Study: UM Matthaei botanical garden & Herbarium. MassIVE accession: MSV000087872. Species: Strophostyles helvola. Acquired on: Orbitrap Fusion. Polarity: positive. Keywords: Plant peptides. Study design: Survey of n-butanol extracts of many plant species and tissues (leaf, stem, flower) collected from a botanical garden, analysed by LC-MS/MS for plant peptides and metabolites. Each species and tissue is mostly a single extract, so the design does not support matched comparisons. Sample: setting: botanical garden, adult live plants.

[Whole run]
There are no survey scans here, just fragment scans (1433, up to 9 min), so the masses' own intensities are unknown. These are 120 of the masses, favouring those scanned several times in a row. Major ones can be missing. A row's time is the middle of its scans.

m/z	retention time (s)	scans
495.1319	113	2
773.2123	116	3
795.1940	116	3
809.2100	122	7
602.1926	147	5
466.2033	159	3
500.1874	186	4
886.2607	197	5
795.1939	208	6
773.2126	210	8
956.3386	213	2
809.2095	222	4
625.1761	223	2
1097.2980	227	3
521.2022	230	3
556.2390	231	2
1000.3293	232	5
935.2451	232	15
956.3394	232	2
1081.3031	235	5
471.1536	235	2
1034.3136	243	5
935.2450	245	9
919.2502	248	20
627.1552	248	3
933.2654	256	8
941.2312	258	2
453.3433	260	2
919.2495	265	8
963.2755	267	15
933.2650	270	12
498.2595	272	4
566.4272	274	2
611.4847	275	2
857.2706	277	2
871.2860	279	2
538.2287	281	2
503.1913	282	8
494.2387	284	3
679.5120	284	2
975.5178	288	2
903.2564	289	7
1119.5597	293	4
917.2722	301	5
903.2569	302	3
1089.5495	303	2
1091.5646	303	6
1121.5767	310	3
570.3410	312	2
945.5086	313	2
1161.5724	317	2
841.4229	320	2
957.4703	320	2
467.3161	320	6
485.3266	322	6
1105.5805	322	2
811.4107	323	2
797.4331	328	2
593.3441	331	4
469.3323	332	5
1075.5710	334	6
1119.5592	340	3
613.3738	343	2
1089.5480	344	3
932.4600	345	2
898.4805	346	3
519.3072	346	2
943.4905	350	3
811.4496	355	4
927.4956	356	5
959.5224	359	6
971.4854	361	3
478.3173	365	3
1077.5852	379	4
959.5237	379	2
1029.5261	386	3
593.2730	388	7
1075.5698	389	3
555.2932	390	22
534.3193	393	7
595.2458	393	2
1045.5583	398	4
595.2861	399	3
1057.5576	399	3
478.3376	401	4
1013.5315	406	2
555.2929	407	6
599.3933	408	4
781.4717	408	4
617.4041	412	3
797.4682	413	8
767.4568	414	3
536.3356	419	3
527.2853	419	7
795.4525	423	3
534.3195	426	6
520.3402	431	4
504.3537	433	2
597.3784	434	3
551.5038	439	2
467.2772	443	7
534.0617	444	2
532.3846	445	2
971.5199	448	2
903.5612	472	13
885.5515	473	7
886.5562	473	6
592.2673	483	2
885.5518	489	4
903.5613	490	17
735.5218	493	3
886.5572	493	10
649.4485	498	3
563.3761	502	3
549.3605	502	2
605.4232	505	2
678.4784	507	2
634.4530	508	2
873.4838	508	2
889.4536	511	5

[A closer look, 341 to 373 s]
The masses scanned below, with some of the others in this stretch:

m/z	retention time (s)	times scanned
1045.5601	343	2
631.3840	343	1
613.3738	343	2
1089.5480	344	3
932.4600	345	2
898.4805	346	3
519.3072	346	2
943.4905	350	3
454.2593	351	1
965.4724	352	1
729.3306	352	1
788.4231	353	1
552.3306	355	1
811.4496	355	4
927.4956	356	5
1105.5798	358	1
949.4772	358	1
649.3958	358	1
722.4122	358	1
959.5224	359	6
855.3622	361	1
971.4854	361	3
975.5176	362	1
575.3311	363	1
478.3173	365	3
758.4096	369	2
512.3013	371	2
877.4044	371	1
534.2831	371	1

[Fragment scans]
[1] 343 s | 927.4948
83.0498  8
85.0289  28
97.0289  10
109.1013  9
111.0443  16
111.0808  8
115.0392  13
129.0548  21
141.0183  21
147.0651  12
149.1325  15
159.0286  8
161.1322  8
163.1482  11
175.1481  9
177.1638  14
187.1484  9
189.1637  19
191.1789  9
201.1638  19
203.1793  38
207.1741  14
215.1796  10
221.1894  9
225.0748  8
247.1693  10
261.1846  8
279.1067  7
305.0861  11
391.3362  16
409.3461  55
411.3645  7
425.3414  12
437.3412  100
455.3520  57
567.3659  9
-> Likely formula C47H74O18 ([M+H]+, ion C47H75O18+). Estimated probability 0.94.
Peak formulas, by exact mass:
m/z 83.0498 C5H7O+
m/z 85.0289 C4H5O2+
m/z 97.0289 C5H5O2+
m/z 109.1013 C8H13+
m/z 111.0443 C6H7O2+
m/z 111.0808 C7H11O+
m/z 115.0392 C5H7O3+
m/z 129.0548 C6H9O3+
m/z 141.0183 C6H5O4+
m/z 147.0651 C6H11O4+
m/z 149.1325 C11H17+
m/z 159.0286 C6H7O5+
m/z 161.1322 C12H17+
m/z 163.1482 C12H19+
m/z 175.1481 C13H19+
m/z 177.1638 C13H21+
m/z 187.1484 C14H19+
m/z 189.1637 C14H21+
m/z 191.1789 C14H23+
m/z 201.1638 C15H21+
m/z 203.1793 C15H23+
m/z 207.1741 C14H23O+
m/z 215.1796 C16H23+
m/z 221.1894 C15H25O+
m/z 247.1693 C16H23O2+
m/z 261.1846 C17H25O2+
m/z 279.1067 C11H19O8+
m/z 305.0861 C12H17O9+
m/z 391.3362 C29H43+
m/z 409.3461 C29H45O+
m/z 425.3414 C29H45O2+
m/z 437.3412 C30H45O2+
m/z 455.3520 C30H47O3+

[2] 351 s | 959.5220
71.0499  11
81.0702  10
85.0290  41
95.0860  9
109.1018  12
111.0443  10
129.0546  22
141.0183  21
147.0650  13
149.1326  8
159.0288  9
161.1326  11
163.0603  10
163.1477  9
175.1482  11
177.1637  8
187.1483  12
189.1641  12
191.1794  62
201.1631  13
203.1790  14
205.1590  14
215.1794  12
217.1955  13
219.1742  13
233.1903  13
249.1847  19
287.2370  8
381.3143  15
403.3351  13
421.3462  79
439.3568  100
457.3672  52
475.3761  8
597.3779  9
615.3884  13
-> Likely formula C48H78O19 ([M+H]+, ion C48H79O19+). Estimated probability 0.98.
Possible structures for C48H78O19 [M+H]+ (probability):
CC1OC(OC2C(OC3C(OC4CCC5(C)C(CCC6(C)C5CC=C5C7CC(C)(CO)CC(O)C7(C)CCC56C)C4(C)CO)OC(C(=O)O)C(O)C3O)OC(CO)C(O)C2O)C(O)C(O)C1O: 0.20
soyasaponin A3, CC1OC(OC2C(OC3C(OC4CCC5(C)C(CCC6(C)C5CC=C5C7CC(C)(C)C(O)C(O)C7(C)CCC56C)C4(C)CO)OC(C(=O)O)C(O)C3O)OC(CO)C(O)C2O)C(O)C(O)C1O: 0.10
other: 0.70
Peak formulas, by exact mass:
m/z 71.0499 C4H7O+
m/z 81.0702 C6H9+
m/z 85.0290 C4H5O2+
m/z 95.0860 C7H11+
m/z 109.1018 C8H13+
m/z 111.0443 C6H7O2+
m/z 129.0546 C6H9O3+
m/z 141.0183 C6H5O4+
m/z 147.0650 C6H11O4+
m/z 149.1326 C11H17+
m/z 159.0288 C6H7O5+
m/z 161.1326 C12H17+
m/z 163.0603 C6H11O5+
m/z 163.1477 C12H19+
m/z 175.1482 C13H19+
m/z 177.1637 C13H21+
m/z 187.1483 C14H19+
m/z 189.1641 C14H21+
m/z 191.1794 C14H23+
m/z 201.1631 C15H21+
m/z 203.1790 C15H23+
m/z 205.1590 C14H21O+
m/z 215.1794 C16H23+
m/z 217.1955 C16H25+
m/z 219.1742 C15H23O+
m/z 233.1903 C16H25O+
m/z 249.1847 C16H25O2+
m/z 287.2370 C20H31O+
m/z 381.3143 C27H41O+
m/z 403.3351 C30H43+
m/z 421.3462 C30H45O+
m/z 439.3568 C30H47O2+
m/z 457.3672 C30H49O3+
m/z 597.3779 C36H53O7+
m/z 615.3884 C36H55O8+

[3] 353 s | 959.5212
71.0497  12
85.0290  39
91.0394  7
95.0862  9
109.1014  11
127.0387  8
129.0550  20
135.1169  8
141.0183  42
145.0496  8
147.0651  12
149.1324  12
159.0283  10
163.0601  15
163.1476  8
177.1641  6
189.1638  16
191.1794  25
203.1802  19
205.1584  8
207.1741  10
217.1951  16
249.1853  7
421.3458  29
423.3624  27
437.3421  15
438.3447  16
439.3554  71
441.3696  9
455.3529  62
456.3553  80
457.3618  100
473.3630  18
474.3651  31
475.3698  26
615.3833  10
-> Ion formula C48H79O19+; adduct and structure open. Estimated probability 0.97.
Peak formulas, by exact mass:
m/z 71.0497 C4H7O+
m/z 85.0290 C4H5O2+
m/z 91.0394 C3H7O3+
m/z 95.0862 C7H11+
m/z 109.1014 C8H13+
m/z 127.0387 C6H7O3+
m/z 129.0550 C6H9O3+
m/z 135.1169 C10H15+
m/z 141.0183 C6H5O4+
m/z 145.0496 C6H9O4+
m/z 147.0651 C6H11O4+
m/z 149.1324 C11H17+
m/z 159.0283 C6H7O5+
m/z 163.0601 C6H11O5+
m/z 163.1476 C12H19+
m/z 177.1641 C13H21+
m/z 189.1638 C14H21+
m/z 191.1794 C14H23+
m/z 203.1802 C15H23+
m/z 205.1584 C14H21O+
m/z 207.1741 C14H23O+
m/z 217.1951 C16H25+
m/z 249.1853 C16H25O2+
m/z 421.3458 C30H45O+
m/z 423.3624 C30H47O+
m/z 437.3421 C30H45O2+
m/z 455.3529 C30H47O3+
m/z 473.3630 C30H49O4+

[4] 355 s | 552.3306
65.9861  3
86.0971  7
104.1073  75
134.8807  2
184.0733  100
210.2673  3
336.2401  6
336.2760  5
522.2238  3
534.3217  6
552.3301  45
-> Tentatively the lipid LPC 18:2;O2 (C26H50NO9P, [M+H]+). Estimated probability 0.90.
Peak formulas, by exact mass:
m/z 86.0971 C5H12N+
m/z 104.1073 C5H14NO+
m/z 184.0733 C5H15NO4P+
m/z 336.2760 C17H38NO5+
m/z 552.3301 C26H51NO9P+ precursor

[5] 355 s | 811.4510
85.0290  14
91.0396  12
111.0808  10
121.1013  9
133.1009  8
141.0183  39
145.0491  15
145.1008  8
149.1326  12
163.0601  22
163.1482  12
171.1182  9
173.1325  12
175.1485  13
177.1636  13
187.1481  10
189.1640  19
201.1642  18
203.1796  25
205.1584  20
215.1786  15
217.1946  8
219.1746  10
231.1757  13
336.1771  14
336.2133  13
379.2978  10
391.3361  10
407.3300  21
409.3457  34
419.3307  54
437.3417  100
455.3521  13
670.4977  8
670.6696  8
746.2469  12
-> Likely formula C42H66O15 ([M+H]+, ion C42H67O15+). Estimated probability 0.86.
Peak formulas, by exact mass:
m/z 85.0290 C4H5O2+
m/z 91.0396 C3H7O3+
m/z 111.0808 C7H11O+
m/z 121.1013 C9H13+
m/z 133.1009 C10H13+
m/z 141.0183 C6H5O4+
m/z 145.0491 C6H9O4+
m/z 145.1008 C11H13+
m/z 149.1326 C11H17+
m/z 163.0601 C6H11O5+
m/z 163.1482 C12H19+
m/z 173.1325 C13H17+
m/z 175.1485 C13H19+
m/z 177.1636 C13H21+
m/z 187.1481 C14H19+
m/z 189.1640 C14H21+
m/z 201.1642 C15H21+
m/z 203.1796 C15H23+
m/z 205.1584 C14H21O+
m/z 217.1946 C16H25+
m/z 219.1746 C15H23O+
m/z 391.3361 C29H43+
m/z 407.3300 C29H43O+
m/z 409.3457 C29H45O+
m/z 419.3307 C30H43O+
m/z 437.3417 C30H45O2+
m/z 455.3521 C30H47O3+

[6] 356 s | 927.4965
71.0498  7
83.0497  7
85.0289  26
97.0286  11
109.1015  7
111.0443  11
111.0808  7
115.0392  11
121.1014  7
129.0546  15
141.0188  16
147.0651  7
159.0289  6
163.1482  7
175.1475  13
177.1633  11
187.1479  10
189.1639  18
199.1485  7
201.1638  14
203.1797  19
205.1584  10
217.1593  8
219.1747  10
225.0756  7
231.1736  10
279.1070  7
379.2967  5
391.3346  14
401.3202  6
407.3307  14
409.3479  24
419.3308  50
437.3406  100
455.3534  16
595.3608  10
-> Likely formula C47H74O18 ([M+H]+, ion C47H75O18+). Estimated probability 0.85.
Peak formulas, by exact mass:
m/z 71.0498 C4H7O+
m/z 83.0497 C5H7O+
m/z 85.0289 C4H5O2+
m/z 97.0286 C5H5O2+
m/z 109.1015 C8H13+
m/z 111.0443 C6H7O2+
m/z 111.0808 C7H11O+
m/z 115.0392 C5H7O3+
m/z 121.1014 C9H13+
m/z 129.0546 C6H9O3+
m/z 141.0188 C6H5O4+
m/z 147.0651 C6H11O4+
m/z 159.0289 C6H7O5+
m/z 163.1482 C12H19+
m/z 175.1475 C13H19+
m/z 177.1633 C13H21+
m/z 187.1479 C14H19+
m/z 189.1639 C14H21+
m/z 199.1485 C15H19+
m/z 201.1638 C15H21+
m/z 203.1797 C15H23+
m/z 205.1584 C14H21O+
m/z 217.1593 C15H21O+
m/z 219.1747 C15H23O+
m/z 225.0756 C11H13O5+
m/z 231.1736 C16H23O+
m/z 279.1070 C11H19O8+
m/z 401.3202 C30H41+
m/z 407.3307 C29H43O+
m/z 409.3479 C29H45O+
m/z 419.3308 C30H43O+
m/z 437.3406 C30H45O2+
m/z 455.3534 C30H47O3+

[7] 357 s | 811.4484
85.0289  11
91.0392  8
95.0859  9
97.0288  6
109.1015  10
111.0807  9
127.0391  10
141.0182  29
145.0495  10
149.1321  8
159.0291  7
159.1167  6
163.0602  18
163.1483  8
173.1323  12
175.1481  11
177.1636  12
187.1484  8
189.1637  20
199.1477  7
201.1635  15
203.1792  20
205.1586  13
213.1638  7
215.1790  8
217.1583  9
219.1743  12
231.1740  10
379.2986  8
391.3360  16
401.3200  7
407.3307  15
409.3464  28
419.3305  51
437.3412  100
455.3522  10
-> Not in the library, but it fragments like Hexopyranose, 1-O-[(3beta,5xi,9xi)-3-(hexopyranuronosyloxy)-23,24-dihydroxy-28-oxoolean-12-en-28-yl]- (CC1(C)CCC2(C(=O)OC3OC(CO)C(O)C(O)C3O)CCC3(C)C(=CCC4C5(C)CCC(OC6OC(C(=O)O)C(O)C(O)C6O)C(CO)(CO)C5CCC43C)C2C1) offset by -15.9949 = -O. That gives C42H66O15 ([M+H]+). Treat the relationship as a lead only.
Peak formulas, by exact mass:
m/z 95.0859 C7H11+
m/z 109.1015 C8H13+
m/z 141.0182 C6H5O4+
m/z 149.1321 C11H17+
m/z 159.1167 C12H15+
m/z 163.1483 C12H19+
m/z 173.1323 C13H17+
m/z 175.1481 C13H19+
m/z 177.1636 C13H21+
m/z 187.1484 C14H19+
m/z 189.1637 C14H21+
m/z 199.1477 C15H19+
m/z 201.1635 C15H21+
m/z 203.1792 C15H23+
m/z 205.1586 C14H21O+
m/z 213.1638 C16H21+
m/z 215.1790 C16H23+
m/z 217.1583 C15H21O+
m/z 219.1743 C15H23O+
m/z 231.1740 C16H23O+
m/z 391.3360 C29H43+
m/z 407.3307 C29H43O+
m/z 409.3464 C29H45O+
m/z 419.3305 C30H43O+
m/z 437.3412 C30H45O2+
m/z 455.3522 C30H47O3+

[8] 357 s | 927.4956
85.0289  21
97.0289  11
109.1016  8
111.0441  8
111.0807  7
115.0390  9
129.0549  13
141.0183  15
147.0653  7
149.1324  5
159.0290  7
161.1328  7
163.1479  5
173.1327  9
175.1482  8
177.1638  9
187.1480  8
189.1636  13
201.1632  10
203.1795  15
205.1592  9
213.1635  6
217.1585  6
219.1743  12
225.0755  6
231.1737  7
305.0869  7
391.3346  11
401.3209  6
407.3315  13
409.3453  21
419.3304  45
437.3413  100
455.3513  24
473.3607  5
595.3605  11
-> Likely formula C47H74O18 ([M+H]+, ion C47H75O18+). Estimated probability 0.85.
Peak formulas, by exact mass:
m/z 85.0289 C4H5O2+
m/z 97.0289 C5H5O2+
m/z 109.1016 C8H13+
m/z 111.0441 C6H7O2+
m/z 111.0807 C7H11O+
m/z 115.0390 C5H7O3+
m/z 129.0549 C6H9O3+
m/z 141.0183 C6H5O4+
m/z 147.0653 C6H11O4+
m/z 149.1324 C11H17+
m/z 159.0290 C6H7O5+
m/z 161.1328 C12H17+
m/z 163.1479 C12H19+
m/z 173.1327 C13H17+
m/z 175.1482 C13H19+
m/z 177.1638 C13H21+
m/z 187.1480 C14H19+
m/z 189.1636 C14H21+
m/z 201.1632 C15H21+
m/z 203.1795 C15H23+
m/z 205.1592 C14H21O+
m/z 213.1635 C16H21+
m/z 217.1585 C15H21O+
m/z 219.1743 C15H23O+
m/z 225.0755 C11H13O5+
m/z 231.1737 C16H23O+
m/z 305.0869 C12H17O9+
m/z 401.3209 C30H41+
m/z 407.3315 C29H43O+
m/z 409.3453 C29H45O+
m/z 419.3304 C30H43O+
m/z 437.3413 C30H45O2+
m/z 455.3513 C30H47O3+

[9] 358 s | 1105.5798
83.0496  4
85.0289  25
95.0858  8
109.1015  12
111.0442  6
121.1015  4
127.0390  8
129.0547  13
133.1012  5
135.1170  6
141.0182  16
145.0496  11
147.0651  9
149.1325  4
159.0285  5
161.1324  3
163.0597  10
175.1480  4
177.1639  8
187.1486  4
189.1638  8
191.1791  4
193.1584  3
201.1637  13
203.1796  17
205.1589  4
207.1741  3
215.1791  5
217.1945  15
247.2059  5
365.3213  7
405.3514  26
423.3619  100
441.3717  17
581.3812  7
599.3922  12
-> Likely formula C54H88O23 ([M+H]+, ion C54H89O23+). Estimated probability 0.98. Class: Prenol lipids.
Possible structures for C54H88O23 [M+H]+ (probability):
Primulic acid, CC1OC(OC2C(OC3CCC4(C)C(CCC5(C)C4CC=C4C6CC(C)(C)CCC6(CO)C(O)CC45C)C3(C)C)OC(C(=O)O)C(OC3OC(COC4OC(CO)C(O)C(O)C4O)C(O)C(O)C3O)C2O)C(O)C(O)C1O: 0.26
CC1OC(OC2C(OC3OC(CO)C(O)C(O)C3OC3OC(CO)C(O)C(O)C3O)OC(C(=O)OC3CCC4(C)C(CCC5(C)C4CC=C4C6CC(C)(C)CCC6(CO)C(O)CC45C)C3(C)C)C(O)C2O)C(O)C(O)C1O: 0.06
other: 0.68
Peak formulas, by exact mass:
m/z 85.0289 C4H5O2+
m/z 95.0858 C7H11+
m/z 109.1015 C8H13+
m/z 111.0442 C6H7O2+
m/z 127.0390 C6H7O3+
m/z 129.0547 C6H9O3+
m/z 133.1012 C10H13+
m/z 135.1170 C10H15+
m/z 141.0182 C6H5O4+
m/z 145.0496 C6H9O4+
m/z 147.0651 C6H11O4+
m/z 159.0285 C6H7O5+
m/z 163.0597 C6H11O5+
m/z 177.1639 C13H21+
m/z 189.1638 C14H21+
m/z 191.1791 C14H23+
m/z 201.1637 C15H21+
m/z 203.1796 C15H23+
m/z 205.1589 C14H21O+
m/z 215.1791 C16H23+
m/z 217.1945 C16H25+
m/z 247.2059 C17H27O+
m/z 365.3213 C27H41+
m/z 405.3514 C30H45+
m/z 423.3619 C30H47O+
m/z 441.3717 C30H49O2+

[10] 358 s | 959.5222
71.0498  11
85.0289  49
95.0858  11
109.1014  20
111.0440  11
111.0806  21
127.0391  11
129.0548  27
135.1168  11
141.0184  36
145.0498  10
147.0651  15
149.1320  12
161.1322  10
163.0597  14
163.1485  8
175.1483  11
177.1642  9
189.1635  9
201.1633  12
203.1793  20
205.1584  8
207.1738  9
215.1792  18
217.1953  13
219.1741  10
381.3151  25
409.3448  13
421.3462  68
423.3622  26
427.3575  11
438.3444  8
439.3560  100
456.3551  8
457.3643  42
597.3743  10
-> Likely formula C48H78O19 ([M+H]+, ion C48H79O19+). Estimated probability 0.97.
Possible structures for C48H78O19 [M+H]+ (probability):
CC1OC(OC2C(OC3C(OC4CCC5(C)C(CCC6(C)C5CC=C5C7CC(C)(CO)CC(O)C7(C)CCC56C)C4(C)CO)OC(C(=O)O)C(O)C3O)OC(CO)C(O)C2O)C(O)C(O)C1O: 0.20
soyasaponin A3, CC1OC(OC2C(OC3C(OC4CCC5(C)C(CCC6(C)C5CC=C5C7CC(C)(C)C(O)C(O)C7(C)CCC56C)C4(C)CO)OC(C(=O)O)C(O)C3O)OC(CO)C(O)C2O)C(O)C(O)C1O: 0.10
other: 0.70
Peak formulas, by exact mass:
m/z 71.0498 C4H7O+
m/z 85.0289 C4H5O2+
m/z 95.0858 C7H11+
m/z 109.1014 C8H13+
m/z 111.0440 C6H7O2+
m/z 111.0806 C7H11O+
m/z 127.0391 C6H7O3+
m/z 129.0548 C6H9O3+
m/z 135.1168 C10H15+
m/z 141.0184 C6H5O4+
m/z 145.0498 C6H9O4+
m/z 147.0651 C6H11O4+
m/z 149.1320 C11H17+
m/z 161.1322 C12H17+
m/z 163.0597 C6H11O5+
m/z 163.1485 C12H19+
m/z 175.1483 C13H19+
m/z 177.1642 C13H21+
m/z 189.1635 C14H21+
m/z 201.1633 C15H21+
m/z 203.1793 C15H23+
m/z 205.1584 C14H21O+
m/z 207.1738 C14H23O+
m/z 215.1792 C16H23+
m/z 217.1953 C16H25+
m/z 219.1741 C15H23O+
m/z 381.3151 C27H41O+
m/z 421.3462 C30H45O+
m/z 423.3622 C30H47O+
m/z 427.3575 C29H47O2+
m/z 439.3560 C30H47O2+

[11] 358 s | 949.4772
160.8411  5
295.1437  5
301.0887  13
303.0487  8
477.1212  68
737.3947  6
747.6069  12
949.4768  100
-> This mass peaks at the same time as that of scan 1, and the two masses fit one molecule, C47H74O18, as [M+H]+ there and [M+Na]+ here. That would make the ion C47H74NaO18+.
Possible structures for C47H74O18 [M+Na]+ (probability):
CC1OC(OC2C(OC3C(OC4CCC5(C)C(CCC6(C)C5CC=C5C7CC(C)(CO)CC(=O)C7(C)CCC56C)C4(C)CO)OC(C(=O)O)C(O)C3O)OCC(O)C2O)C(O)C(O)C1O: 0.07
CC1OC(OC2C(OC3CCC4(C)C(CCC5(C)C4CC=C4C6C(O)C(C)(C)CCC6(C(=O)O)CCC45C)C3(C)C)OC(C(=O)O)C(O)C2O)C(O)C(OC2OCC(O)C(O)C2O)C1O (in silico): 0.05
CC1OC(OC2C(OC3CCC4(C)C(CCC5(C)C4CC=C4C6CC(C)(C)CCC6(C(=O)O)CCC45C)C3(C)CO)OCC(O)C2OC2OC(C(=O)O)C(O)C(O)C2O)C(O)C(O)C1O: 0.03
CC1OC(OC2CCC3(C)C(CCC4(C)C3CC=C3C5CC(C)(C)CCC5(C(=O)O)CCC34C)C2(C)CO)C(OC2OCC(O)C(OC3OC(C(=O)O)C(O)C(O)C3O)C2O)C(O)C1O (in silico): 0.03
other: 0.82
Peak formulas, by exact mass:
m/z 301.0887 C11H18NaO8+
m/z 303.0487 C13H12NaO7+
m/z 477.1212 C17H26NaO14+
m/z 949.4768 C47H74NaO18+ precursor

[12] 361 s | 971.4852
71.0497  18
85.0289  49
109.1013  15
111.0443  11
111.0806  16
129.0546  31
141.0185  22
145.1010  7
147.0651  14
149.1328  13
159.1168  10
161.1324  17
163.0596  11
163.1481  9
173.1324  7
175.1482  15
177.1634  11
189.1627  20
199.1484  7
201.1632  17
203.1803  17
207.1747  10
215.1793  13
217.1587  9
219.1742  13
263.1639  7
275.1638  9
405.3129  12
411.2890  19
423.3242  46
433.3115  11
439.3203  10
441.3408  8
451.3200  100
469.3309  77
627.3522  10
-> Tentatively CC1OC(OC2C(OC3C(OC4CCC5(C)C(CCC6(C)C5CC=C5C7CC(C)(C(=O)O)CC(=O)C7(C)CCC56C)C4(C)CO)OC(C(=O)O)C(O)C3O)OC(CO)C(O)C2O)C(O)C(O)C1O or a related isomer (C48H74O20, [M+H]+). Estimated probability 0.50.
Peak formulas, by exact mass:
m/z 71.0497 C4H7O+
m/z 85.0289 C4H5O2+
m/z 109.1013 C8H13+
m/z 111.0443 C6H7O2+
m/z 111.0806 C7H11O+
m/z 129.0546 C6H9O3+
m/z 141.0185 C6H5O4+
m/z 145.1010 C11H13+
m/z 147.0651 C6H11O4+
m/z 149.1328 C11H17+
m/z 159.1168 C12H15+
m/z 161.1324 C12H17+
m/z 163.0596 C6H11O5+
m/z 163.1481 C12H19+
m/z 173.1324 C13H17+
m/z 175.1482 C13H19+
m/z 177.1634 C13H21+
m/z 199.1484 C15H19+
m/z 201.1632 C15H21+
m/z 203.1803 C15H23+
m/z 207.1747 C14H23O+
m/z 215.1793 C16H23+
m/z 217.1587 C15H21O+
m/z 219.1742 C15H23O+
m/z 263.1639 C16H23O3+
m/z 275.1638 C17H23O3+
m/z 411.2890 C27H39O3+
m/z 433.3115 C30H41O2+
m/z 439.3203 C29H43O3+
m/z 451.3200 C30H43O3+
m/z 469.3309 C30H45O4+
m/z 627.3522 C36H51O9+

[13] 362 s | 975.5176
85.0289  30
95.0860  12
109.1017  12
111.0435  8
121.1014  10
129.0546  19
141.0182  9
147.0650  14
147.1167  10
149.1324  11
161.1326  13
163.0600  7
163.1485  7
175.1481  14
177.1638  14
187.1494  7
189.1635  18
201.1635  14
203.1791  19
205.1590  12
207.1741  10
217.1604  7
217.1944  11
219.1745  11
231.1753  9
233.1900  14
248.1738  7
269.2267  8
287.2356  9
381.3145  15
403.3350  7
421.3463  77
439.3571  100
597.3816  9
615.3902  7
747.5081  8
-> Likely formula C48H78O20 ([M+H]+, ion C48H79O20+). Estimated probability 0.97.
Peak formulas, by exact mass:
m/z 85.0289 C4H5O2+
m/z 95.0860 C7H11+
m/z 109.1017 C8H13+
m/z 111.0435 C6H7O2+
m/z 121.1014 C9H13+
m/z 129.0546 C6H9O3+
m/z 141.0182 C6H5O4+
m/z 147.0650 C6H11O4+
m/z 147.1167 C11H15+
m/z 149.1324 C11H17+
m/z 161.1326 C12H17+
m/z 163.0600 C6H11O5+
m/z 163.1485 C12H19+
m/z 175.1481 C13H19+
m/z 177.1638 C13H21+
m/z 189.1635 C14H21+
m/z 201.1635 C15H21+
m/z 203.1791 C15H23+
m/z 205.1590 C14H21O+
m/z 207.1741 C14H23O+
m/z 217.1944 C16H25+
m/z 219.1745 C15H23O+
m/z 231.1753 C16H23O+
m/z 233.1900 C16H25O+
m/z 269.2267 C20H29+
m/z 381.3145 C27H41O+
m/z 403.3350 C30H43+
m/z 421.3463 C30H45O+
m/z 439.3571 C30H47O2+
m/z 615.3902 C36H55O8+

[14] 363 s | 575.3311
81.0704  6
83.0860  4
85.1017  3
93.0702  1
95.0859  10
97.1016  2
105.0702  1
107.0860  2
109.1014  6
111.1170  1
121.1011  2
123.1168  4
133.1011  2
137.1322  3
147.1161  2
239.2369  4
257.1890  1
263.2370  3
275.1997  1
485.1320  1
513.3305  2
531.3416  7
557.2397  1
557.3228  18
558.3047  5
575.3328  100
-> Precursor loses NH3 to 558.3047, H2O to 557.3228, CO2 to 531.3416. Formula candidates: C31H47N2O8+, score 0.73. Assuming C31H47N2O8+: fragments: 558.3047 C31H44NO8+, 557.3228 C31H45N2O7+, 531.3416 C30H47N2O6+, 263.2370 C18H31O+, 239.2369 C16H31O+, 147.1161 C11H15+, 137.1322 C10H17+, 133.1011 C10H13+, 123.1168 C9H15+, 121.1011 C9H13+, 111.1170 C8H15+, 109.1014 C8H13+, 107.0860 C8H11+, 105.0702 C8H9+, 97.1016 C7H13+, 95.0859 C7H11+, 93.0702 C7H9+, 85.1017 C6H13+, 83.0860 C6H11+, 81.0704 C6H9+. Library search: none.

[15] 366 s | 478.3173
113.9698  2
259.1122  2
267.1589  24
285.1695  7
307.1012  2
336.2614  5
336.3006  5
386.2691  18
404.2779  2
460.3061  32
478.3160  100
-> Best ion formula, uncertain: C27H44NO6+. A better scan would help confirm this. Estimated probability 0.76.
Possible structures for C27H43NO6 [M+H]+ (probability):
Pingbeimine C, CC1CCC2N(C1)CC1C(C(O)CC3(O)C1CC1C3C(O)C(=O)C3CC(O)CCC31C)C2(C)O: 0.24
CC1CCC2N(C1)CC1CC3CC4C(C(O)C(=O)C5CC(O)CCC54C)C3(O)C(O)C1C2(C)O: 0.06
other: 0.70
Peak formulas, by exact mass:
m/z 259.1122 C19H15O+
m/z 267.1589 C15H23O4+
m/z 285.1695 C15H25O5+
m/z 386.2691 C24H36NO3+ (C3H8O3 lost)
m/z 460.3061 C27H42NO5+ (H2O lost)
m/z 478.3160 C27H44NO6+ precursor

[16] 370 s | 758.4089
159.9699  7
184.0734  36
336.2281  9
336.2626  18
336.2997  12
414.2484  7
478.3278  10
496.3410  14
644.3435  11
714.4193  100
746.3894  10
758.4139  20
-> Precursor loses CO2 to 714.4193. Formula candidates: C39H61NNaO12+, score 0.37. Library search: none.

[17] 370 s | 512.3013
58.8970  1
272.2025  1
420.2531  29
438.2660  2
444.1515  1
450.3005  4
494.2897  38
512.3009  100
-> Formula: undetermined. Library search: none.

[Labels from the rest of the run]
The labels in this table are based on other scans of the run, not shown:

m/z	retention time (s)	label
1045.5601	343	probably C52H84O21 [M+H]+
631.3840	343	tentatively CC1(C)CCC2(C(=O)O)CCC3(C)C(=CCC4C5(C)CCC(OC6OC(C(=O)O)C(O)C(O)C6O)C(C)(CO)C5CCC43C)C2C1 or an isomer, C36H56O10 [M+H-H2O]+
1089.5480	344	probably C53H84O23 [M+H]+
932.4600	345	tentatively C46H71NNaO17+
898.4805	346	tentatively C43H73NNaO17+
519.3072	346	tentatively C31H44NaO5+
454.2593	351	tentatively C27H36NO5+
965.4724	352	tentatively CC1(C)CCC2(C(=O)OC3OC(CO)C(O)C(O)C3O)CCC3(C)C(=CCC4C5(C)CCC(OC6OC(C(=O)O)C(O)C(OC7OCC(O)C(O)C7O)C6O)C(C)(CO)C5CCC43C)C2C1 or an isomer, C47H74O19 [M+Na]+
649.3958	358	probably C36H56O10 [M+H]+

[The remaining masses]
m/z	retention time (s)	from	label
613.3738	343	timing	probably [M+H-2H2O]+ of the molecule that gives 631.3840 (C36H56O10)
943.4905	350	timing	probably [M+H]+ of the molecule that gives 965.4724 (C47H74O19)
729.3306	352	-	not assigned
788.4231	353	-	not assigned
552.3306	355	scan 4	tentatively LPC 18:2;O2, C26H50NO9P [M+H]+
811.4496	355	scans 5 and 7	probably C42H66O15 [M+H]+
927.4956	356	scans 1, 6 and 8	probably C47H74O18 [M+H]+
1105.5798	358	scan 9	probably C54H88O23 [M+H]+
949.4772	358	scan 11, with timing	probably [M+Na]+ of the molecule that gives 927.4956 (C47H74O18)
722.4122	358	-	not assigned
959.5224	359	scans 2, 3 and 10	probably C48H78O19 [M+H]+
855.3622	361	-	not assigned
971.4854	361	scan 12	tentatively CC1OC(OC2C(OC3C(OC4CCC5(C)C(CCC6(C)C5CC=C5C7CC(C)(C(=O)O)CC(=O)C7(C)CCC56C)C4(C)CO)OC(C(=O)O)C(O)C3O)OC(CO)C(O)C2O)C(O)C(O)C1O or an isomer, C48H74O20 [M+H]+
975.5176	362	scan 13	probably C48H78O20 [M+H]+
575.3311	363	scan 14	not assigned
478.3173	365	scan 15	tentatively C27H44NO6+
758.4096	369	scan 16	not assigned
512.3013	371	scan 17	not assigned
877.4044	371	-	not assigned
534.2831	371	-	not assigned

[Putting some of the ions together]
- At 343 s, 2 masses probably come from one molecule, tentatively CC1(C)CCC2(C(=O)O)CCC3(C)C(=CCC4C5(C)CCC(OC6OC(C(=O)O)C(O)C(O)C6O)C(C)(CO)C5CCC43C)C2C1 or an isomer (C36H56O10): 631.3840 [M+H-H2O]+ and 613.3738 [M+H-2H2O]+.
- At 352 s, 2 masses probably come from one molecule, tentatively CC1(C)CCC2(C(=O)OC3OC(CO)C(O)C(O)C3O)CCC3(C)C(=CCC4C5(C)CCC(OC6OC(C(=O)O)C(O)C(OC7OCC(O)C(O)C7O)C6O)C(C)(CO)C5CCC43C)C2C1 or an isomer (C47H74O19): 965.4724 [M+Na]+ and 943.4905 [M+H]+.
- At 356 s, 2 masses probably come from one molecule, C47H74O18: 927.4956 [M+H]+ and 949.4772 [M+Na]+.